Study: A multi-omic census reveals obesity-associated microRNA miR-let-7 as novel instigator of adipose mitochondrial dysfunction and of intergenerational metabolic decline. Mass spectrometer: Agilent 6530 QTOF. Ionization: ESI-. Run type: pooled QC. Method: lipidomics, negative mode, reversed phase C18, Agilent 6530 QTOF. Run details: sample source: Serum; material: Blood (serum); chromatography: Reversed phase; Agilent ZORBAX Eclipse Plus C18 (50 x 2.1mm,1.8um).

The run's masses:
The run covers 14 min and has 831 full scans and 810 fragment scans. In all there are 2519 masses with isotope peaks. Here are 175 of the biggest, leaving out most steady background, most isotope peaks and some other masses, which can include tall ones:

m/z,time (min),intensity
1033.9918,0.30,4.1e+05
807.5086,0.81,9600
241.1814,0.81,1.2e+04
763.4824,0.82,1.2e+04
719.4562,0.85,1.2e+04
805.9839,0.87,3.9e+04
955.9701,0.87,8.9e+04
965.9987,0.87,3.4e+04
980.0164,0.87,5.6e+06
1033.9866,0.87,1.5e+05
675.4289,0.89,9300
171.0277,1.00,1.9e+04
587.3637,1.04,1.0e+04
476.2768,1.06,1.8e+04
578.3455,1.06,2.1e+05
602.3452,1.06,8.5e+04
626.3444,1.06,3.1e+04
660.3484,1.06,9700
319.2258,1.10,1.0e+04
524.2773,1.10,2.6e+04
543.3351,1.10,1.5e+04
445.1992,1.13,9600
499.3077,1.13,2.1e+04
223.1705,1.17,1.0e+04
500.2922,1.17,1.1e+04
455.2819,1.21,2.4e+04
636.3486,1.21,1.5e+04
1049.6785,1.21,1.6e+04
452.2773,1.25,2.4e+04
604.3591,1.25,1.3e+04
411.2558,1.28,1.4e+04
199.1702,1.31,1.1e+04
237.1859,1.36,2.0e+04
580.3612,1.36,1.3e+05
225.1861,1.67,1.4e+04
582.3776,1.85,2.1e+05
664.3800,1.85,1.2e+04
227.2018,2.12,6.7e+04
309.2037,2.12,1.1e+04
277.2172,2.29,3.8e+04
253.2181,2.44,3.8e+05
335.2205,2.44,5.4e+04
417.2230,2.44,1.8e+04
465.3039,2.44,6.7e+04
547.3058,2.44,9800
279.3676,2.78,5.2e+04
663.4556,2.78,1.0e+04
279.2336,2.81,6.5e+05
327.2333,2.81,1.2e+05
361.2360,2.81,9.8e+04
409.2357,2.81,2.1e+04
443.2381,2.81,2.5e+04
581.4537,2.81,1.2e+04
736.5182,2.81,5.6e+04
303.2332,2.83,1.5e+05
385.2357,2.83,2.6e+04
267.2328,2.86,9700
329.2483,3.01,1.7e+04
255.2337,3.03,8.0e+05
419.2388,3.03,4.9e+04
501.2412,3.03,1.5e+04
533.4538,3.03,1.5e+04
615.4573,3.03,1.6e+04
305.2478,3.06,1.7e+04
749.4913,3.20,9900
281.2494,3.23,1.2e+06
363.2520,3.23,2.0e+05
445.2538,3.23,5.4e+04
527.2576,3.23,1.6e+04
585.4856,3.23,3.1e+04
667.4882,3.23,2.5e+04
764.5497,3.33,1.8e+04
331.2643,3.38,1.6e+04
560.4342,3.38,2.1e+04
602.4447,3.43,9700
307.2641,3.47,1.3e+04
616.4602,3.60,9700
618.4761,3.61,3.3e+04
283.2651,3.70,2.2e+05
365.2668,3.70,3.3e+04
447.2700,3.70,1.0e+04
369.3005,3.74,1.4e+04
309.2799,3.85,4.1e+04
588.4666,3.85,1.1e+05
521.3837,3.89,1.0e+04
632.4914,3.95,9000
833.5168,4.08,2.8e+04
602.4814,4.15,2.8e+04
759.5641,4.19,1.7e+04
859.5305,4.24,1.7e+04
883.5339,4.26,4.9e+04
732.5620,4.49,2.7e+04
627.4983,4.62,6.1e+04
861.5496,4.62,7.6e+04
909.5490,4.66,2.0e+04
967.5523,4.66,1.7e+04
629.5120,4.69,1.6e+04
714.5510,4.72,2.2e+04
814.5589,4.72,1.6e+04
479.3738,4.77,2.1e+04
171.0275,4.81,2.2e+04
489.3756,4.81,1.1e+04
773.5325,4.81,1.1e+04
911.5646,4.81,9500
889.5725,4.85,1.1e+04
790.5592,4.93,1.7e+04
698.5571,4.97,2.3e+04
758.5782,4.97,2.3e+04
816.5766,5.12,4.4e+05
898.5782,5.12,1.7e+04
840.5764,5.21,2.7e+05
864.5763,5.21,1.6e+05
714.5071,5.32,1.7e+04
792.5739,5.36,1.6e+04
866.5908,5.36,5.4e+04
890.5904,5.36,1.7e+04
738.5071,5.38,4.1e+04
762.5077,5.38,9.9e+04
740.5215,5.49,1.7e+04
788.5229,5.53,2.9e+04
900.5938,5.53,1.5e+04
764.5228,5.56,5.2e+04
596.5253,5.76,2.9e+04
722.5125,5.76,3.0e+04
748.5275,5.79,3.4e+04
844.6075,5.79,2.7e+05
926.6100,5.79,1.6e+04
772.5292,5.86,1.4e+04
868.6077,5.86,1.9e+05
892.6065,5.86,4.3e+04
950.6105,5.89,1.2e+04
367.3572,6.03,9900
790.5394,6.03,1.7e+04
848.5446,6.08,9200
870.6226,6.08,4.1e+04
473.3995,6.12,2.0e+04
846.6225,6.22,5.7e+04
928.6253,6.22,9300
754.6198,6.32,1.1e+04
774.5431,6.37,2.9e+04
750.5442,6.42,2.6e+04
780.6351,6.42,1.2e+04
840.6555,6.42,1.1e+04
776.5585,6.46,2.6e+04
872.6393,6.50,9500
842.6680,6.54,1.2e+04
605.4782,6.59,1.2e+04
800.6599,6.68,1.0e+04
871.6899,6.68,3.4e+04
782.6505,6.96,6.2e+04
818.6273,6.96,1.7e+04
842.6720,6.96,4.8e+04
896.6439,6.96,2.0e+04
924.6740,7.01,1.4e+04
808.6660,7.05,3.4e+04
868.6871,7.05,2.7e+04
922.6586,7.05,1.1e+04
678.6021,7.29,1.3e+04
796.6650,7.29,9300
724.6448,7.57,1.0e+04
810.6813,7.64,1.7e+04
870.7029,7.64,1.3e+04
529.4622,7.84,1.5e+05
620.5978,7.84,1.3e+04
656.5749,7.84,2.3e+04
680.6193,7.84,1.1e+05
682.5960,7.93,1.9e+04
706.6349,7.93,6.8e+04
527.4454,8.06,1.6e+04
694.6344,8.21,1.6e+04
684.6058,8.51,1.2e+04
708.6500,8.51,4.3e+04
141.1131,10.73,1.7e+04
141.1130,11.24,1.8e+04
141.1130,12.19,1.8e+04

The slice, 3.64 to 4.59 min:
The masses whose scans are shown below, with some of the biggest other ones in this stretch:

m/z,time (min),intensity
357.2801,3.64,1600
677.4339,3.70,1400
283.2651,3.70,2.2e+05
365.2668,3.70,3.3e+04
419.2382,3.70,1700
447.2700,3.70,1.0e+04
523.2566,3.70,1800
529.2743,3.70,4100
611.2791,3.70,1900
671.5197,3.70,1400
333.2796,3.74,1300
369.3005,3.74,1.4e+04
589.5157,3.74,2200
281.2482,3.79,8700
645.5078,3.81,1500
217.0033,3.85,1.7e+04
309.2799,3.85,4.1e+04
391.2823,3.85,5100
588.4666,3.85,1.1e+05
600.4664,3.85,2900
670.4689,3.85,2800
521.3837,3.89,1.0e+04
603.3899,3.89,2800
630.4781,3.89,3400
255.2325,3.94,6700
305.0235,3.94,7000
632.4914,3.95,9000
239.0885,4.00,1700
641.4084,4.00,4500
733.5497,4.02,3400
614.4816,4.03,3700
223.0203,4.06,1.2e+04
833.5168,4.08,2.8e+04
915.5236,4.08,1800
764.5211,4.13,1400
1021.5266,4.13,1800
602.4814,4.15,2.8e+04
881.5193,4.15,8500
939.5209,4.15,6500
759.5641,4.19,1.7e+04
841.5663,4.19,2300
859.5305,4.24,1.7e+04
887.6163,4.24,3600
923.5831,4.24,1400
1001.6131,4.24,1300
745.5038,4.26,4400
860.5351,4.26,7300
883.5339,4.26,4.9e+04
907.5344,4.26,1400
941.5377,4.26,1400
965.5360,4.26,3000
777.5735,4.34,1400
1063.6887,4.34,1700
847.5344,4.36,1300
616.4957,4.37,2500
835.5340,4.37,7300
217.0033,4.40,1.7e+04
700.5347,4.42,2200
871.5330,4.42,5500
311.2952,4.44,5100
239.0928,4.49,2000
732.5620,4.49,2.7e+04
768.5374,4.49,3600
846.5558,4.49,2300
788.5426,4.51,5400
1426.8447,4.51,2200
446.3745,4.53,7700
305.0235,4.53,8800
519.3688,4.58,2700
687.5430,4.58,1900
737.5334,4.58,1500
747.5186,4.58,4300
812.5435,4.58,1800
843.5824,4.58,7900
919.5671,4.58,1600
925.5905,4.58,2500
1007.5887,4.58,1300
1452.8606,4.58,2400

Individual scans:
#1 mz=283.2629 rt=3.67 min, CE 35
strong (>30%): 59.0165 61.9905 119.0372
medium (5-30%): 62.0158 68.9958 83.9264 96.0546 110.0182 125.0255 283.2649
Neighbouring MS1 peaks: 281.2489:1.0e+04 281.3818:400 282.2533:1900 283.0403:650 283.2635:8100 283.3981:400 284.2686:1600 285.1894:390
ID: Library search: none. No confident formula.

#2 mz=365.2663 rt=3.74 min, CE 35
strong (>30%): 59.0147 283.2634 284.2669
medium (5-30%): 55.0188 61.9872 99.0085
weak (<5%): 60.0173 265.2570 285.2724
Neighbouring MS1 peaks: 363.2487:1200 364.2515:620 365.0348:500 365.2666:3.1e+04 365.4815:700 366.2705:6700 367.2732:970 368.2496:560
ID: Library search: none. No confident formula. Small ions: 99.0085 C4H3O3-, 55.0188 C3H3O-.

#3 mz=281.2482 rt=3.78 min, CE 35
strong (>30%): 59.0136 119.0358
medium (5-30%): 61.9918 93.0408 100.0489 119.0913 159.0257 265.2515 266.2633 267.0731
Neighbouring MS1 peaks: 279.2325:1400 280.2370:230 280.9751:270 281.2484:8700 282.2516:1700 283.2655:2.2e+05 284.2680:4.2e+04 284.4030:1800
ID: Tentative composition C18H33O2-.
Annotated peaks:
  59.0136 C2H3O2-

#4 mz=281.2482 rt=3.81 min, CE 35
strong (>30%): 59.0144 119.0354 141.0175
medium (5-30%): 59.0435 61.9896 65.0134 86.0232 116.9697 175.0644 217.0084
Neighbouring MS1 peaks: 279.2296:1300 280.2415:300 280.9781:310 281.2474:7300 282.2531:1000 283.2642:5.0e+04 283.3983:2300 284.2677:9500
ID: Tentative composition C18H33O2-. This scan alone may not settle the call. Much of the strong signal is not assigned to this ion.

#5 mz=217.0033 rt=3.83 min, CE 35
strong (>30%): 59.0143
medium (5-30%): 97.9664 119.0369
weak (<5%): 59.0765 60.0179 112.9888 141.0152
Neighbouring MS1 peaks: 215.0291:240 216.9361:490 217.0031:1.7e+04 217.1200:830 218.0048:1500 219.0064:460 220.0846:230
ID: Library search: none. Formula candidates: C5H5N4O4S-, score 0.51. If right, neutral C5H6N4O4S, [M-H]-. If C5H5N4O4S-: assigned product ions: 119.0369 C5H3N4-, 59.0143 C2H3O2-.

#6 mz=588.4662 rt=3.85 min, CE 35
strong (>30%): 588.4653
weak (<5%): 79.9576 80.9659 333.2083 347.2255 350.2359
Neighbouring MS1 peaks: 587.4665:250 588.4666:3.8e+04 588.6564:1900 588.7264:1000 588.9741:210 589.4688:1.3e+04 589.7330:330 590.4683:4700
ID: C33H66NO5S-; most likely C33H67NO5S as [M-H]-. No structure assigned.
Annotated peaks:
  588.4653 C33H66NO5S- precursor
  350.2359 C17H36NO4S-
  347.2255 C18H35O4S-
  80.9659 HO3S-
Possible structures for C33H67NO5S [M-H]- (probability):
  0.28 2-(hexadecanoylamino)-3-hydroxyheptadecane-1-sulfonic acid, CCCCCCCCCCCCCCCC(=O)NC(CS(=O)(=O)O)C(O)CCCCCCCCCCCCCC
  0.04 3-hydroxy-2-(pentadecanoylamino)octadecane-1-sulfonic acid, CCCCCCCCCCCCCCCC(O)C(CS(=O)(=O)O)NC(=O)CCCCCCCCCCCCCC
  0.68 something else

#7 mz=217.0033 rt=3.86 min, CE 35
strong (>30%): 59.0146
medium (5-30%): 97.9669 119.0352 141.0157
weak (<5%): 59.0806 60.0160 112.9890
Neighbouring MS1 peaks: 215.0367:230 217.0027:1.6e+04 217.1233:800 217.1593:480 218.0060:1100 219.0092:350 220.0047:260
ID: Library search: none. Formula candidates: C4H11O6P2-, score 0.48. Small ions: 59.0146 C2H3O2-.

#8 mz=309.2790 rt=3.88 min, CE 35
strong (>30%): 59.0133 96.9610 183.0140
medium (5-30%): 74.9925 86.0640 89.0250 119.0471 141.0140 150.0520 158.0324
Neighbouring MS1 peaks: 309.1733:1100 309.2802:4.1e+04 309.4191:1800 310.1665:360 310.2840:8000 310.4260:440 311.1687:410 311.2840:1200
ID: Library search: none. No confident formula. Small ions: 89.0250 C3H5O3-, 59.0133 C2H3O2-.

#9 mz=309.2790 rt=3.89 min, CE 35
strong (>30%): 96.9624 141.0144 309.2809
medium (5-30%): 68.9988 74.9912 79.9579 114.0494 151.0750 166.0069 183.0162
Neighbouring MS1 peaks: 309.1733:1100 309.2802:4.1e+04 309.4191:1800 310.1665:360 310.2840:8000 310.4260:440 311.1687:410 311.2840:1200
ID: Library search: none. No confident formula.

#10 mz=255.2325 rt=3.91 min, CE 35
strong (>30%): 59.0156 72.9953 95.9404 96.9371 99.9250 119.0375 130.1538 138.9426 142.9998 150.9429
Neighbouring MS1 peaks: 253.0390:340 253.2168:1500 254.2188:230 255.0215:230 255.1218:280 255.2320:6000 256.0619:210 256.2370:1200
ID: Tentative composition C16H31O2-. Much of the strong signal is not assigned to this ion.

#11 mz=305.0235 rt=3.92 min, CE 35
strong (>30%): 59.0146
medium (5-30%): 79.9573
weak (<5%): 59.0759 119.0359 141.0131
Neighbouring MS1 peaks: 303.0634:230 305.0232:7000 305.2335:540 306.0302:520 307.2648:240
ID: Reads as salt cluster ion (C8H12O8Na3-).

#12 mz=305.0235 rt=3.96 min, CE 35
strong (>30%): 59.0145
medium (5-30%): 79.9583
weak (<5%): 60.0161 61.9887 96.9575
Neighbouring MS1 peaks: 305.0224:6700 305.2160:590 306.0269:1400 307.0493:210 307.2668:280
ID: Reads as salt cluster ion (C8H12O8Na3-).

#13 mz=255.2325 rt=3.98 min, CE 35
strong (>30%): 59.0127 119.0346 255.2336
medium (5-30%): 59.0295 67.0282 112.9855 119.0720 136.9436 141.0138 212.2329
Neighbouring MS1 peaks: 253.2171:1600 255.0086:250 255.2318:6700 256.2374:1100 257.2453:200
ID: Tentative composition C16H31O2-. Much of the strong signal is not assigned to this ion.

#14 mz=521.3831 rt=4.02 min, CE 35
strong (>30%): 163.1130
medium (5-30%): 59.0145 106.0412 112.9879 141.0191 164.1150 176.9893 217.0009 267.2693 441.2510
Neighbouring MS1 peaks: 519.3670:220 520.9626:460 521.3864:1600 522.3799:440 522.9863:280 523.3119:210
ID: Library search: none. No confident formula. Small ions: 163.1130 C11H15O-, 106.0412 C5H4N3-, 59.0145 C2H3O2-.

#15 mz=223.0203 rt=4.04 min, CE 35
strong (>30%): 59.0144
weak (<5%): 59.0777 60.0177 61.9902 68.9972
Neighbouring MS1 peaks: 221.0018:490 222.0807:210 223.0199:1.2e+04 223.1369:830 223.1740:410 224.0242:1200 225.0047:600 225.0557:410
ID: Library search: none. Formula candidates: C5H7N2O8-, score 0.38.

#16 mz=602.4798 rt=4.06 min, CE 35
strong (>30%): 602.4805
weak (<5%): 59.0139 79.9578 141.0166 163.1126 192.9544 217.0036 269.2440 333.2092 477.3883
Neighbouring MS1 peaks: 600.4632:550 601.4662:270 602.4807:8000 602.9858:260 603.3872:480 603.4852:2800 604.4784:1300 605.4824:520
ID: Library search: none. No confident formula. Small ions: 163.1126 C11H15O-, 59.0139 C2H3O2-.

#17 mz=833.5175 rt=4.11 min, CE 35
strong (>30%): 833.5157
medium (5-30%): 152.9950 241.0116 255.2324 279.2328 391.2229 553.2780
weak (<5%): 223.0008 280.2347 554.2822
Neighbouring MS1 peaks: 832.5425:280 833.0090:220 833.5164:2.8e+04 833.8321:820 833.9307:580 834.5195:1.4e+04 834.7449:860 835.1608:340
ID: Fragments are those of a phosphatidylinositol. Mass fits PI 16:0_18:2, C43H79O13P, as [M-H]-.
Annotated peaks:
  833.5157 C43H78O13P- precursor
  553.2780 C25H46O11P-
  279.2328 C18H31O2-
  255.2324 C16H31O2-
  241.0116 C6H10O8P-
  223.0008 C6H8O7P-
  152.9950 C3H6O5P-

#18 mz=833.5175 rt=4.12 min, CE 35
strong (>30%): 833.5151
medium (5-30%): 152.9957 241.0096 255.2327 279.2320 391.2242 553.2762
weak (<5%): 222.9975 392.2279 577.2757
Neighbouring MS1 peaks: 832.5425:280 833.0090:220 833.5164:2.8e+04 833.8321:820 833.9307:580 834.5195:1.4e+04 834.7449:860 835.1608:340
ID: Composition C43H78O13P-; not identified further. Class: Glycerophospholipids.
Annotated peaks:
  833.5151 C43H78O13P- precursor
  577.2757 C27H46O11P-
  553.2762 C25H46O11P-
  391.2242 C19H36O6P-
  279.2320 C18H31O2-
  255.2327 C16H31O2-
  152.9957 C3H6O5P-

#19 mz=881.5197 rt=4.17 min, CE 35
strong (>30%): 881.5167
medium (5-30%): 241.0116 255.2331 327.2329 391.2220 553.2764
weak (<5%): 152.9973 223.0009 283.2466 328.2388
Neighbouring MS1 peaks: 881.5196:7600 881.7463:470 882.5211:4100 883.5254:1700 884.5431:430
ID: Fragments are those of a phosphatidylinositol. Mass fits PI 16:0_22:6, C47H79O13P, as [M-H]-.
Annotated peaks:
  881.5167 C47H78O13P- precursor
  553.2764 C25H46O11P-
  327.2329 C22H31O2-
  255.2331 C16H31O2-
  241.0116 C6H10O8P-
  223.0009 C6H8O7P-

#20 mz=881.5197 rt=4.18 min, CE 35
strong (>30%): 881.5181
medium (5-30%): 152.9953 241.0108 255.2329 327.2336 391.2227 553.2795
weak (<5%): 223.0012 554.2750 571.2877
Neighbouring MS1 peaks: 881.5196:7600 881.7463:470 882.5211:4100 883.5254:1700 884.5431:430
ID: PI 16:0_22:6, C47H79O13P, [M-H]-; phosphatidylinositol by its class-specific fragments.
Annotated peaks:
  881.5181 C47H78O13P- precursor
  571.2877 C25H48O12P-
  553.2795 C25H46O11P-
  327.2336 C22H31O2-
  255.2329 C16H31O2-
  241.0108 C6H10O8P-
  223.0012 C6H8O7P-
  152.9953 C3H6O5P-

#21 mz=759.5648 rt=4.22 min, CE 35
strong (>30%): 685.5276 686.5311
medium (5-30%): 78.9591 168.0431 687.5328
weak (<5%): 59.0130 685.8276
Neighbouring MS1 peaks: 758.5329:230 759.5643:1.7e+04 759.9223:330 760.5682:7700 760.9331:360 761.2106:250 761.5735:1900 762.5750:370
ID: C41H80N2O8P-; most likely C39H77N2O6P as [M+CH3COO]-. No structure assigned. Class: Sphingolipids.
Annotated peaks:
  685.5276 C38H74N2O6P- (loss of C3H6O2)
  168.0431 C4H11NO4P-
  78.9591 O3P-

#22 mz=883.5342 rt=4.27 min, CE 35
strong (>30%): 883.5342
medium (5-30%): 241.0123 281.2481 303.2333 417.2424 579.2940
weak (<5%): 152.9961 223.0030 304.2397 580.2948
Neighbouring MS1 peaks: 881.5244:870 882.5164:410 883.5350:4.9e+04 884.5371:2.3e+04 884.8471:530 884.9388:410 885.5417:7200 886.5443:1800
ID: Lipid: PI 18:1_20:4 (C47H81O13P, [M-H]-).
Annotated peaks:
  883.5342 C47H80O13P- precursor
  579.2940 C27H48O11P-
  304.2397 C20H32O2-•
  303.2333 C20H31O2-
  281.2481 C18H33O2-
  241.0123 C6H10O8P-
  152.9961 C3H6O5P-

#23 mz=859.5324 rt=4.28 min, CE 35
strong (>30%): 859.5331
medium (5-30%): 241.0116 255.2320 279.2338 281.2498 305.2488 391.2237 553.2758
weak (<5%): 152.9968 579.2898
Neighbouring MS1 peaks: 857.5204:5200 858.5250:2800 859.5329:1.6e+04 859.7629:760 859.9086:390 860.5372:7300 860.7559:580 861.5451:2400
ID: Level 3: PI 36:3 | C45H81O13P | [M-H]-. Only the total of carbons and double bonds is known.
Annotated peaks:
  859.5331 C45H80O13P- precursor
  553.2758 C25H46O11P-
  391.2237 C19H36O6P-
  305.2488 C20H33O2-
  281.2498 C18H33O2-
  279.2338 C18H31O2-
  255.2320 C16H31O2-
  241.0116 C6H10O8P-

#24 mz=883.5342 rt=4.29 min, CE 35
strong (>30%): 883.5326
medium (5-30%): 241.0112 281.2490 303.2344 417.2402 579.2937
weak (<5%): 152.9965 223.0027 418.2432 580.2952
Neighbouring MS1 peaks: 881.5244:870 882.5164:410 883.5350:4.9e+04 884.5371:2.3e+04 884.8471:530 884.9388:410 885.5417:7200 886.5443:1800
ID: PI 18:1_20:4, C47H81O13P, [M-H]-; phosphatidylinositol by its class-specific fragments.
Annotated peaks:
  883.5326 C47H80O13P- precursor
  579.2937 C27H48O11P-
  417.2402 C21H38O6P-
  281.2490 C18H33O2-
  241.0112 C6H10O8P-
  152.9965 C3H6O5P-

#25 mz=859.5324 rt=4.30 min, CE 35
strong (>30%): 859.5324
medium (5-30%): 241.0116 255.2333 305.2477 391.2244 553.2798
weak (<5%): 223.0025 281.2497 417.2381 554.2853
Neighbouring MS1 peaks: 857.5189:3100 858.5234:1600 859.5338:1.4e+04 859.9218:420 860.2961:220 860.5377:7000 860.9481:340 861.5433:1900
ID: Fragments are those of a phosphatidylinositol. Mass fits PI 16:0_20:3, C45H81O13P, as [M-H]-.
Annotated peaks:
  859.5324 C45H80O13P- precursor
  553.2798 C25H46O11P-
  391.2244 C19H36O6P-
  305.2477 C20H33O2-
  281.2497 C18H33O2-
  255.2333 C16H31O2-
  241.0116 C6H10O8P-

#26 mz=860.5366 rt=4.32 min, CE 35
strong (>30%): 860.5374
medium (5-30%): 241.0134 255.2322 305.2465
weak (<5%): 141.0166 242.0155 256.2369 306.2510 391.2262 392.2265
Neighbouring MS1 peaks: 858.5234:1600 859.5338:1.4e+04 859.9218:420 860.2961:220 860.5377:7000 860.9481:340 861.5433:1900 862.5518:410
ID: Composition C45H80O13P-; not identified further. What was isolated is the M+1 isotope of that ion.

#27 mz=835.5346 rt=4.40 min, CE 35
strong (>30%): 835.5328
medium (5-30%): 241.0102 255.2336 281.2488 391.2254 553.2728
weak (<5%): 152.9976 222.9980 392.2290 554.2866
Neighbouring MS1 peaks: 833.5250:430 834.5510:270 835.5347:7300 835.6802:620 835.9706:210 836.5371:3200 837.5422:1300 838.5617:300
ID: Lipid: PI 16:0_18:1 (C43H81O13P, [M-H]-). Chain lengths come from the fragments; sn-positions and double-bond positions are open.
Annotated peaks:
  835.5328 C43H80O13P- precursor
  391.2254 C19H36O6P-
  281.2488 C18H33O2-
  255.2336 C16H31O2-

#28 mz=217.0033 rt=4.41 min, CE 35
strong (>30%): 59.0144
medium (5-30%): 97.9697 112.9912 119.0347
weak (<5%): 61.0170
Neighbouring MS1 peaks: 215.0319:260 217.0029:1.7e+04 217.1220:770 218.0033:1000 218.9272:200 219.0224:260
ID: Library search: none. Formula candidates: C4H11O6P2-, score 0.64; C5H5N4O4S-, score 0.33. If right, neutral C4H12O6P2, [M-H]-. Small ions: 59.0144 C2H3O2-.

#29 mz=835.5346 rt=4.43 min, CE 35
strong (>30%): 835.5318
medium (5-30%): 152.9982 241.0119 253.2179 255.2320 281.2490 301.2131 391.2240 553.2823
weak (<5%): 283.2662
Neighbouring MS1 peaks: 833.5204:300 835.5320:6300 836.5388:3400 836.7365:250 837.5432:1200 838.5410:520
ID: Fragments are those of a phosphatidylinositol. Mass fits PI 16:0_18:1, C43H81O13P, as [M-H]-.
Annotated peaks:
  835.5318 C43H80O13P- precursor
  391.2240 C19H36O6P-
  281.2490 C18H33O2-
  255.2320 C16H31O2-
  253.2179 C16H29O2-
  241.0119 C6H10O8P-

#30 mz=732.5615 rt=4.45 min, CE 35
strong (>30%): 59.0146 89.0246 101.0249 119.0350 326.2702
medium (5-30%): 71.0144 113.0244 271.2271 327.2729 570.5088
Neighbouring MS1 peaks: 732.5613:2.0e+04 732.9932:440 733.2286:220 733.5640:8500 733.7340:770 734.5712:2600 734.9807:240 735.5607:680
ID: C40H78NO10-; most likely C40H79NO10 as [M-H]-. No structure assigned.
Annotated peaks:
  570.5088 C34H68NO5-
  326.2702 C19H36NO3-
  271.2271 C16H31O3-
  119.0350 C4H7O4-
  113.0244 C5H5O3-
  101.0249 C4H5O3-
  89.0246 C3H5O3-
  71.0144 C3H3O2-
  59.0146 C2H3O2-

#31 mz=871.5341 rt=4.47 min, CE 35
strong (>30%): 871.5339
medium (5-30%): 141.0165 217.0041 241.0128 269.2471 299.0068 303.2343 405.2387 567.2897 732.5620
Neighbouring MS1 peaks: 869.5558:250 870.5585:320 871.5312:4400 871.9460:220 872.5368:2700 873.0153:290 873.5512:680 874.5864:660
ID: Level 3: PI 17:0_20:4 | C46H81O13P | [M-H]-.
Annotated peaks:
  871.5339 C46H80O13P- precursor
  241.0128 C6H10O8P-

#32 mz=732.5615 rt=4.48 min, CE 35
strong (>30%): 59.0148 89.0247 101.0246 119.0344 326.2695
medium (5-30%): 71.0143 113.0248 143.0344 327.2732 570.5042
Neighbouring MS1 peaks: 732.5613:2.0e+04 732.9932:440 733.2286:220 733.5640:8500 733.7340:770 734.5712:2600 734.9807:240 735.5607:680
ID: C40H78NO10-; most likely C40H79NO10 as [M-H]-. No structure assigned.
Annotated peaks:
  570.5042 C38H66O3-•
  326.2695 C19H36NO3-
  143.0344 C6H7O4-
  119.0344 C4H7O4-
  113.0248 C5H5O3-
  101.0246 C4H5O3-
  89.0247 C3H5O3-
  71.0143 C3H3O2-
  59.0148 C2H3O2-

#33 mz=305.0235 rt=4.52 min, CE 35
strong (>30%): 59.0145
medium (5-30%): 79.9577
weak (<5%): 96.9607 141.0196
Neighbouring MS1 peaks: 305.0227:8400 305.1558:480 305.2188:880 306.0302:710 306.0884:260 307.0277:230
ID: Reads as salt cluster ion (C8H12O8Na3-).

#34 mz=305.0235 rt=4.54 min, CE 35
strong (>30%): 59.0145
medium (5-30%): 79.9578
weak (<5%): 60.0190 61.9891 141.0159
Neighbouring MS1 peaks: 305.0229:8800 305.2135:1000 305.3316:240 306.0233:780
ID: Reads as salt cluster ion (C8H12O8Na3-).

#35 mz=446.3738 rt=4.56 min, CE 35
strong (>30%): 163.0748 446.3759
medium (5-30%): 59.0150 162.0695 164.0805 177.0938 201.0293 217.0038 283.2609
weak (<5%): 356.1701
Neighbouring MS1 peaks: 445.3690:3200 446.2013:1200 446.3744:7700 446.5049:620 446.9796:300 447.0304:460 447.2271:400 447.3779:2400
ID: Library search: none. Formula candidates: C27H48N3O2-, score 0.08.

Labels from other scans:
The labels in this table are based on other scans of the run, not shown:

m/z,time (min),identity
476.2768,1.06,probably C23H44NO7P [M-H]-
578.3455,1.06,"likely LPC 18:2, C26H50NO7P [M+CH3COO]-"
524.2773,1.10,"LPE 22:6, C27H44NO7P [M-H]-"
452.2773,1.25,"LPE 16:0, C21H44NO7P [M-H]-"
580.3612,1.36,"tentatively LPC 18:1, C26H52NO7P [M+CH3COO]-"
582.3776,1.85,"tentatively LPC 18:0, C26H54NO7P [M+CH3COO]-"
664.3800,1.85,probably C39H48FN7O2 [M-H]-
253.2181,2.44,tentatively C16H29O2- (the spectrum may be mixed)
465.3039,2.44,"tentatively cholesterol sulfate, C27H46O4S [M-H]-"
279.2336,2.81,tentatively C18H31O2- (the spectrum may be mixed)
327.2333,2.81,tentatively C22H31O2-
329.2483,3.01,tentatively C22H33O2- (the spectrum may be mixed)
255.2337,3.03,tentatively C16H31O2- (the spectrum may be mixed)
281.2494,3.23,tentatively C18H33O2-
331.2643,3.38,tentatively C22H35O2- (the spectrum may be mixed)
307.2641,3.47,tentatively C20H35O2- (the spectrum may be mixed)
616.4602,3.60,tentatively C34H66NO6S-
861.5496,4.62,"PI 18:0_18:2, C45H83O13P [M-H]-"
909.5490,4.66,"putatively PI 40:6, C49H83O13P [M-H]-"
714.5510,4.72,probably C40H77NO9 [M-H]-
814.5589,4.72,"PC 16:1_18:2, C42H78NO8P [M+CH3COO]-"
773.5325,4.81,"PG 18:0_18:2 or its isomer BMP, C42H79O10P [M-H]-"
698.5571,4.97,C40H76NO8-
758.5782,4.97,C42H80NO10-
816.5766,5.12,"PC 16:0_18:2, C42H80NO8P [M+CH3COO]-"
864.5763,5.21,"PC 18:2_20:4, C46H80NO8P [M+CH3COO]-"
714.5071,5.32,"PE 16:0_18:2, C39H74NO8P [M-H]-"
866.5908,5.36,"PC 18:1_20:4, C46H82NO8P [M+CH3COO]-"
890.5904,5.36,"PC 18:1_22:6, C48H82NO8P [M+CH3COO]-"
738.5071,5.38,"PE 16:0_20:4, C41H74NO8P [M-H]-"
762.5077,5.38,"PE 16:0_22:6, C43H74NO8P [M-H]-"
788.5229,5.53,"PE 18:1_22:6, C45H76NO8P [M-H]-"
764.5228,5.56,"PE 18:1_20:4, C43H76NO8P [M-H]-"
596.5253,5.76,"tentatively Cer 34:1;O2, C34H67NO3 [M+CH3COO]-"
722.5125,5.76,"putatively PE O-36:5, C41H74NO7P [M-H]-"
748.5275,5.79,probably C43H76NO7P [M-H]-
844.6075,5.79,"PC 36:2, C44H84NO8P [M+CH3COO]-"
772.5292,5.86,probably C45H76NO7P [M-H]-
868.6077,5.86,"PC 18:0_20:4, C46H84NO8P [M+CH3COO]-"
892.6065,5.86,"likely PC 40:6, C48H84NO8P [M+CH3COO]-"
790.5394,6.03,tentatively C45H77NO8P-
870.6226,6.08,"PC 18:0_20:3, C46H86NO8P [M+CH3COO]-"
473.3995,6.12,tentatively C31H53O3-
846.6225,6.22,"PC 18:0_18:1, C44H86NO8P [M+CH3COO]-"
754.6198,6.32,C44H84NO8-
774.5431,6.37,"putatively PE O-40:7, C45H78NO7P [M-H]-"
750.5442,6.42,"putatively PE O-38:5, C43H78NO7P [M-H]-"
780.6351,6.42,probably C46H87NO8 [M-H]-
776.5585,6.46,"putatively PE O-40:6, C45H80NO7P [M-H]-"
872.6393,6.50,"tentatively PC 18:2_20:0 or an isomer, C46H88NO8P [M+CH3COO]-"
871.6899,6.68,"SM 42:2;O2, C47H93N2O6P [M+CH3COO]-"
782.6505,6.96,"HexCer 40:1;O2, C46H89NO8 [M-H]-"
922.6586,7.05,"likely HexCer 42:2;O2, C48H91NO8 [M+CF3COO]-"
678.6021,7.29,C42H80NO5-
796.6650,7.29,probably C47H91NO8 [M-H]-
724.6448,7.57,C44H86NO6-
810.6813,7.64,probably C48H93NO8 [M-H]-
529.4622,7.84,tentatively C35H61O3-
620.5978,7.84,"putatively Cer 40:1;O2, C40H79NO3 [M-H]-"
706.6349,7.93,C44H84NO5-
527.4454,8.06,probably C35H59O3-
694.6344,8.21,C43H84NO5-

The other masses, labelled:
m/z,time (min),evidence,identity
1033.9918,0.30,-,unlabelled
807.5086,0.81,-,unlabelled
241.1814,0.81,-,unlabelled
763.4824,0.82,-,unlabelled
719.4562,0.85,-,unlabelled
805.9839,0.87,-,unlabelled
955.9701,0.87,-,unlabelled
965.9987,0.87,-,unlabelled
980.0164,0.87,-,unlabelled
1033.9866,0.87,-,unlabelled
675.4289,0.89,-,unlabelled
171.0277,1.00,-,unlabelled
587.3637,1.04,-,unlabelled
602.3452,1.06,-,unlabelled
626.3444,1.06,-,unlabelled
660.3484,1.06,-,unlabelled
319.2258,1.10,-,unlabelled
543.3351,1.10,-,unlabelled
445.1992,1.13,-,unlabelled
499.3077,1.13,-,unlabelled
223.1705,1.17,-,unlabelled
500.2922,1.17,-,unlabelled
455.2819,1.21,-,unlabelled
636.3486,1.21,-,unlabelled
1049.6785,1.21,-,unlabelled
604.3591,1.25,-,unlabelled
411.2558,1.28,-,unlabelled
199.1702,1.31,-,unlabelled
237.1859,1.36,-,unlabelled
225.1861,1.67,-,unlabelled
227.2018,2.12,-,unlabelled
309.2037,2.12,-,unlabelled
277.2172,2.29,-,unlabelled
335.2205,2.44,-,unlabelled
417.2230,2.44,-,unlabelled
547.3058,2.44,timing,probably [M-H+CH3COONa]- of the molecule that gives 465.3039 (tentatively cholesterol sulfate)
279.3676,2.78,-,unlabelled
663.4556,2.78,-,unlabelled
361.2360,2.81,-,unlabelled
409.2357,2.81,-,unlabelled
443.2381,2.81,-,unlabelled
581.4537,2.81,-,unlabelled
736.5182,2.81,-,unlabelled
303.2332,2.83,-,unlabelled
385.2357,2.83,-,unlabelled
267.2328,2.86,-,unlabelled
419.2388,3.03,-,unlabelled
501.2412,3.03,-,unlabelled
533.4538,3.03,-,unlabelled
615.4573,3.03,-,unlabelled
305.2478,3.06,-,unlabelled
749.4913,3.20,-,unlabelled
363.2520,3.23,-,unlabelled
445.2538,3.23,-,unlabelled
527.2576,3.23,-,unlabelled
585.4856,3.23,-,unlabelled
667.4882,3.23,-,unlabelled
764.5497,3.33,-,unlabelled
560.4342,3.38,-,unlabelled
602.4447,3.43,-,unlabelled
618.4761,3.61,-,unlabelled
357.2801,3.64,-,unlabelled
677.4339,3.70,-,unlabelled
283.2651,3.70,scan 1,unlabelled
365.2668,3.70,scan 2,unlabelled
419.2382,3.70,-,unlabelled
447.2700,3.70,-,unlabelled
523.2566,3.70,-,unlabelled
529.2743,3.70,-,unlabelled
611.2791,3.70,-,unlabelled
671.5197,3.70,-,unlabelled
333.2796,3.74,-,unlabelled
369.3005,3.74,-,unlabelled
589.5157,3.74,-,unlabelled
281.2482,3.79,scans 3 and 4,tentatively C18H33O2-
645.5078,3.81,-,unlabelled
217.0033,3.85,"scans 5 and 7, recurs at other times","unlabelled (perhaps background, or a peak's tail)"
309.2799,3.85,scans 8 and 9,unlabelled
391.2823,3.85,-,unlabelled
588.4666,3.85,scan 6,probably C33H67NO5S [M-H]-
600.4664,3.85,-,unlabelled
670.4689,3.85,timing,probably [M-H+CH3COONa]- of the molecule that gives 588.4666 (C33H67NO5S)
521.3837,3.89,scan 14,unlabelled
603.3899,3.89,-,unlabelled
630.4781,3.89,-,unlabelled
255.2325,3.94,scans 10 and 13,tentatively C16H31O2- (the spectrum may be mixed)
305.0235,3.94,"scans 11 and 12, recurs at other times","probably a salt cluster ion (perhaps background, or a peak's tail)"
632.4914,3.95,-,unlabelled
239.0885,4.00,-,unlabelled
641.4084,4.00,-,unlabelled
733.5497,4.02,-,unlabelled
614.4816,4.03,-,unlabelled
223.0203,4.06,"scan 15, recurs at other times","unlabelled (perhaps background, or a peak's tail)"
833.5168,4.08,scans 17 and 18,"PI 16:0_18:2, C43H79O13P [M-H]-"
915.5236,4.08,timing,probably [M-H+CH3COONa]- of the molecule that gives 833.5168 (PI 16:0_18:2)
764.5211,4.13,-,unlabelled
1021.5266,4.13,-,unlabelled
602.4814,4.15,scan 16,unlabelled
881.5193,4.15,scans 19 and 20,"PI 16:0_22:6, C47H79O13P [M-H]-"
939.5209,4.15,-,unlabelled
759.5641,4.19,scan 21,probably C39H77N2O6P [M+CH3COO]-
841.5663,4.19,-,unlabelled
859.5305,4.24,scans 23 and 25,"PI 36:3, C45H81O13P [M-H]-"
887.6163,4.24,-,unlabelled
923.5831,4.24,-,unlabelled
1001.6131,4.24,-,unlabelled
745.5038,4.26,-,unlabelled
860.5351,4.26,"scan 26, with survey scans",probably an isotope peak of 859.5305
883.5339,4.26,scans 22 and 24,"PI 18:1_20:4, C47H81O13P [M-H]-"
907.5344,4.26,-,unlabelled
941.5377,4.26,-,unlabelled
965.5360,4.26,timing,probably [M-H+CH3COONa]- of the molecule that gives 883.5339 (PI 18:1_20:4)
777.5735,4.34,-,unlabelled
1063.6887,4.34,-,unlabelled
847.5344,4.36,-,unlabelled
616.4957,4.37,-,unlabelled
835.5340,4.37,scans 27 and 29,"PI 16:0_18:1, C43H81O13P [M-H]-"
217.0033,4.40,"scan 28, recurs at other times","unlabelled (perhaps background, or a peak's tail)"
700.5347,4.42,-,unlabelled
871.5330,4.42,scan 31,"PI 17:0_20:4, C46H81O13P [M-H]-"
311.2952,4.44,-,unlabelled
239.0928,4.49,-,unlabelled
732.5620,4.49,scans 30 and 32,probably C40H79NO10 [M-H]-
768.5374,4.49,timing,probably [M+Cl]- of the molecule that gives 732.5620 (C40H79NO10)
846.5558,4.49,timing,probably [M+CF3COO]- of the molecule that gives 732.5620 (C40H79NO10)
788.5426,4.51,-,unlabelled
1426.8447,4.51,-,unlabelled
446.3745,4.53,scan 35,unlabelled
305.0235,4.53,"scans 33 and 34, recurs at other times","probably a salt cluster ion (perhaps background, or a peak's tail)"
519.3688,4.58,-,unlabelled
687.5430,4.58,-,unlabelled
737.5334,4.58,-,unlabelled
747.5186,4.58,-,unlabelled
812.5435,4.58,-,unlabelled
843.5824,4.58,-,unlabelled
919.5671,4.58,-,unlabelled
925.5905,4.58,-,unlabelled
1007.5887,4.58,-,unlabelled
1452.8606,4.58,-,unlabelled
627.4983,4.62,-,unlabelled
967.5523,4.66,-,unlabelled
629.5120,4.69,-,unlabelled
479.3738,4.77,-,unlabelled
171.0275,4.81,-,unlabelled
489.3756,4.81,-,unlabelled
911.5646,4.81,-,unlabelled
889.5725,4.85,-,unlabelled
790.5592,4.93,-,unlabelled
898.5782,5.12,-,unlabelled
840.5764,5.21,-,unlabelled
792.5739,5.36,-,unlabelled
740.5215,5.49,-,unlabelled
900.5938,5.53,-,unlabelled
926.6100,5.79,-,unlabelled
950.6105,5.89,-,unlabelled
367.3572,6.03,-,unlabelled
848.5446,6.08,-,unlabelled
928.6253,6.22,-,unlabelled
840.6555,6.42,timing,probably [M+CH3COO]- of the molecule that gives 780.6351 (C46H87NO8)
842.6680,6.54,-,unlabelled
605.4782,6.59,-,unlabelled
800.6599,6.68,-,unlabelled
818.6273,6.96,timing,probably [M+Cl]- of the molecule that gives 782.6505 (HexCer 40:1;O2)
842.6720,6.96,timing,probably [M+CH3COO]- of the molecule that gives 782.6505 (HexCer 40:1;O2)
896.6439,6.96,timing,probably [M+CF3COO]- of the molecule that gives 782.6505 (HexCer 40:1;O2)
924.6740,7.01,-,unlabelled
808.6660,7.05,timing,probably [M-H]- of the molecule that gives 922.6586 (likely HexCer 42:2;O2)
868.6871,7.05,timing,probably [M+CH3COO]- of the molecule that gives 922.6586 (likely HexCer 42:2;O2)
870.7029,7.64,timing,probably [M+CH3COO]- of the molecule that gives 810.6813 (C48H93NO8)
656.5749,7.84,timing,probably [M+Cl]- of the molecule that gives 620.5978 (putatively Cer 40:1;O2)
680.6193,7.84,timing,probably [M+CH3COO]- of the molecule that gives 620.5978 (putatively Cer 40:1;O2)
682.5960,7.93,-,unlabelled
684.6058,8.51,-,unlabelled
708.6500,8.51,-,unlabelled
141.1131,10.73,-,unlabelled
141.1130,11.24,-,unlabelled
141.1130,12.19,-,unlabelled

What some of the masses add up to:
- At 2.44 min, 2 masses probably come from one molecule, tentatively cholesterol sulfate (C27H46O4S): 465.3039 [M-H]- and 547.3058 [M-H+CH3COONa]-.
- At 3.85 min, 2 masses probably come from one molecule, C33H67NO5S: 588.4666 [M-H]- and 670.4689 [M-H+CH3COONa]-.
- At 4.08 min, 2 masses probably come from one molecule, PI 16:0_18:2 (C43H79O13P): 833.5168 [M-H]- and 915.5236 [M-H+CH3COONa]-.
- At 4.26 min, 2 masses probably come from one molecule, PI 18:1_20:4 (C47H81O13P): 883.5339 [M-H]- and 965.5360 [M-H+CH3COONa]-.
- At 4.49 min, 3 masses probably come from one molecule, C40H79NO10: 732.5620 [M-H]-, 768.5374 [M+Cl]- and 846.5558 [M+CF3COO]-.
- At 6.42 min, 2 masses probably come from one molecule, C46H87NO8: 780.6351 [M-H]- and 840.6555 [M+CH3COO]-.
- At 6.96 min, 4 masses probably come from one molecule, HexCer 40:1;O2 (C46H89NO8): 782.6505 [M-H]-, 842.6720 [M+CH3COO]-, 818.6273 [M+Cl]- and 896.6439 [M+CF3COO]-.
- At 7.05 min, 3 masses probably come from one molecule, likely HexCer 42:2;O2 (C48H91NO8): 922.6586 [M+CF3COO]-, 808.6660 [M-H]- and 868.6871 [M+CH3COO]-.
- At 7.64 min, 2 masses probably come from one molecule, C48H93NO8: 810.6813 [M-H]- and 870.7029 [M+CH3COO]-.
- At 7.84 min, 3 masses probably come from one molecule, putatively Cer 40:1;O2 (C40H79NO3): 620.5978 [M-H]-, 680.6193 [M+CH3COO]- and 656.5749 [M+Cl]-.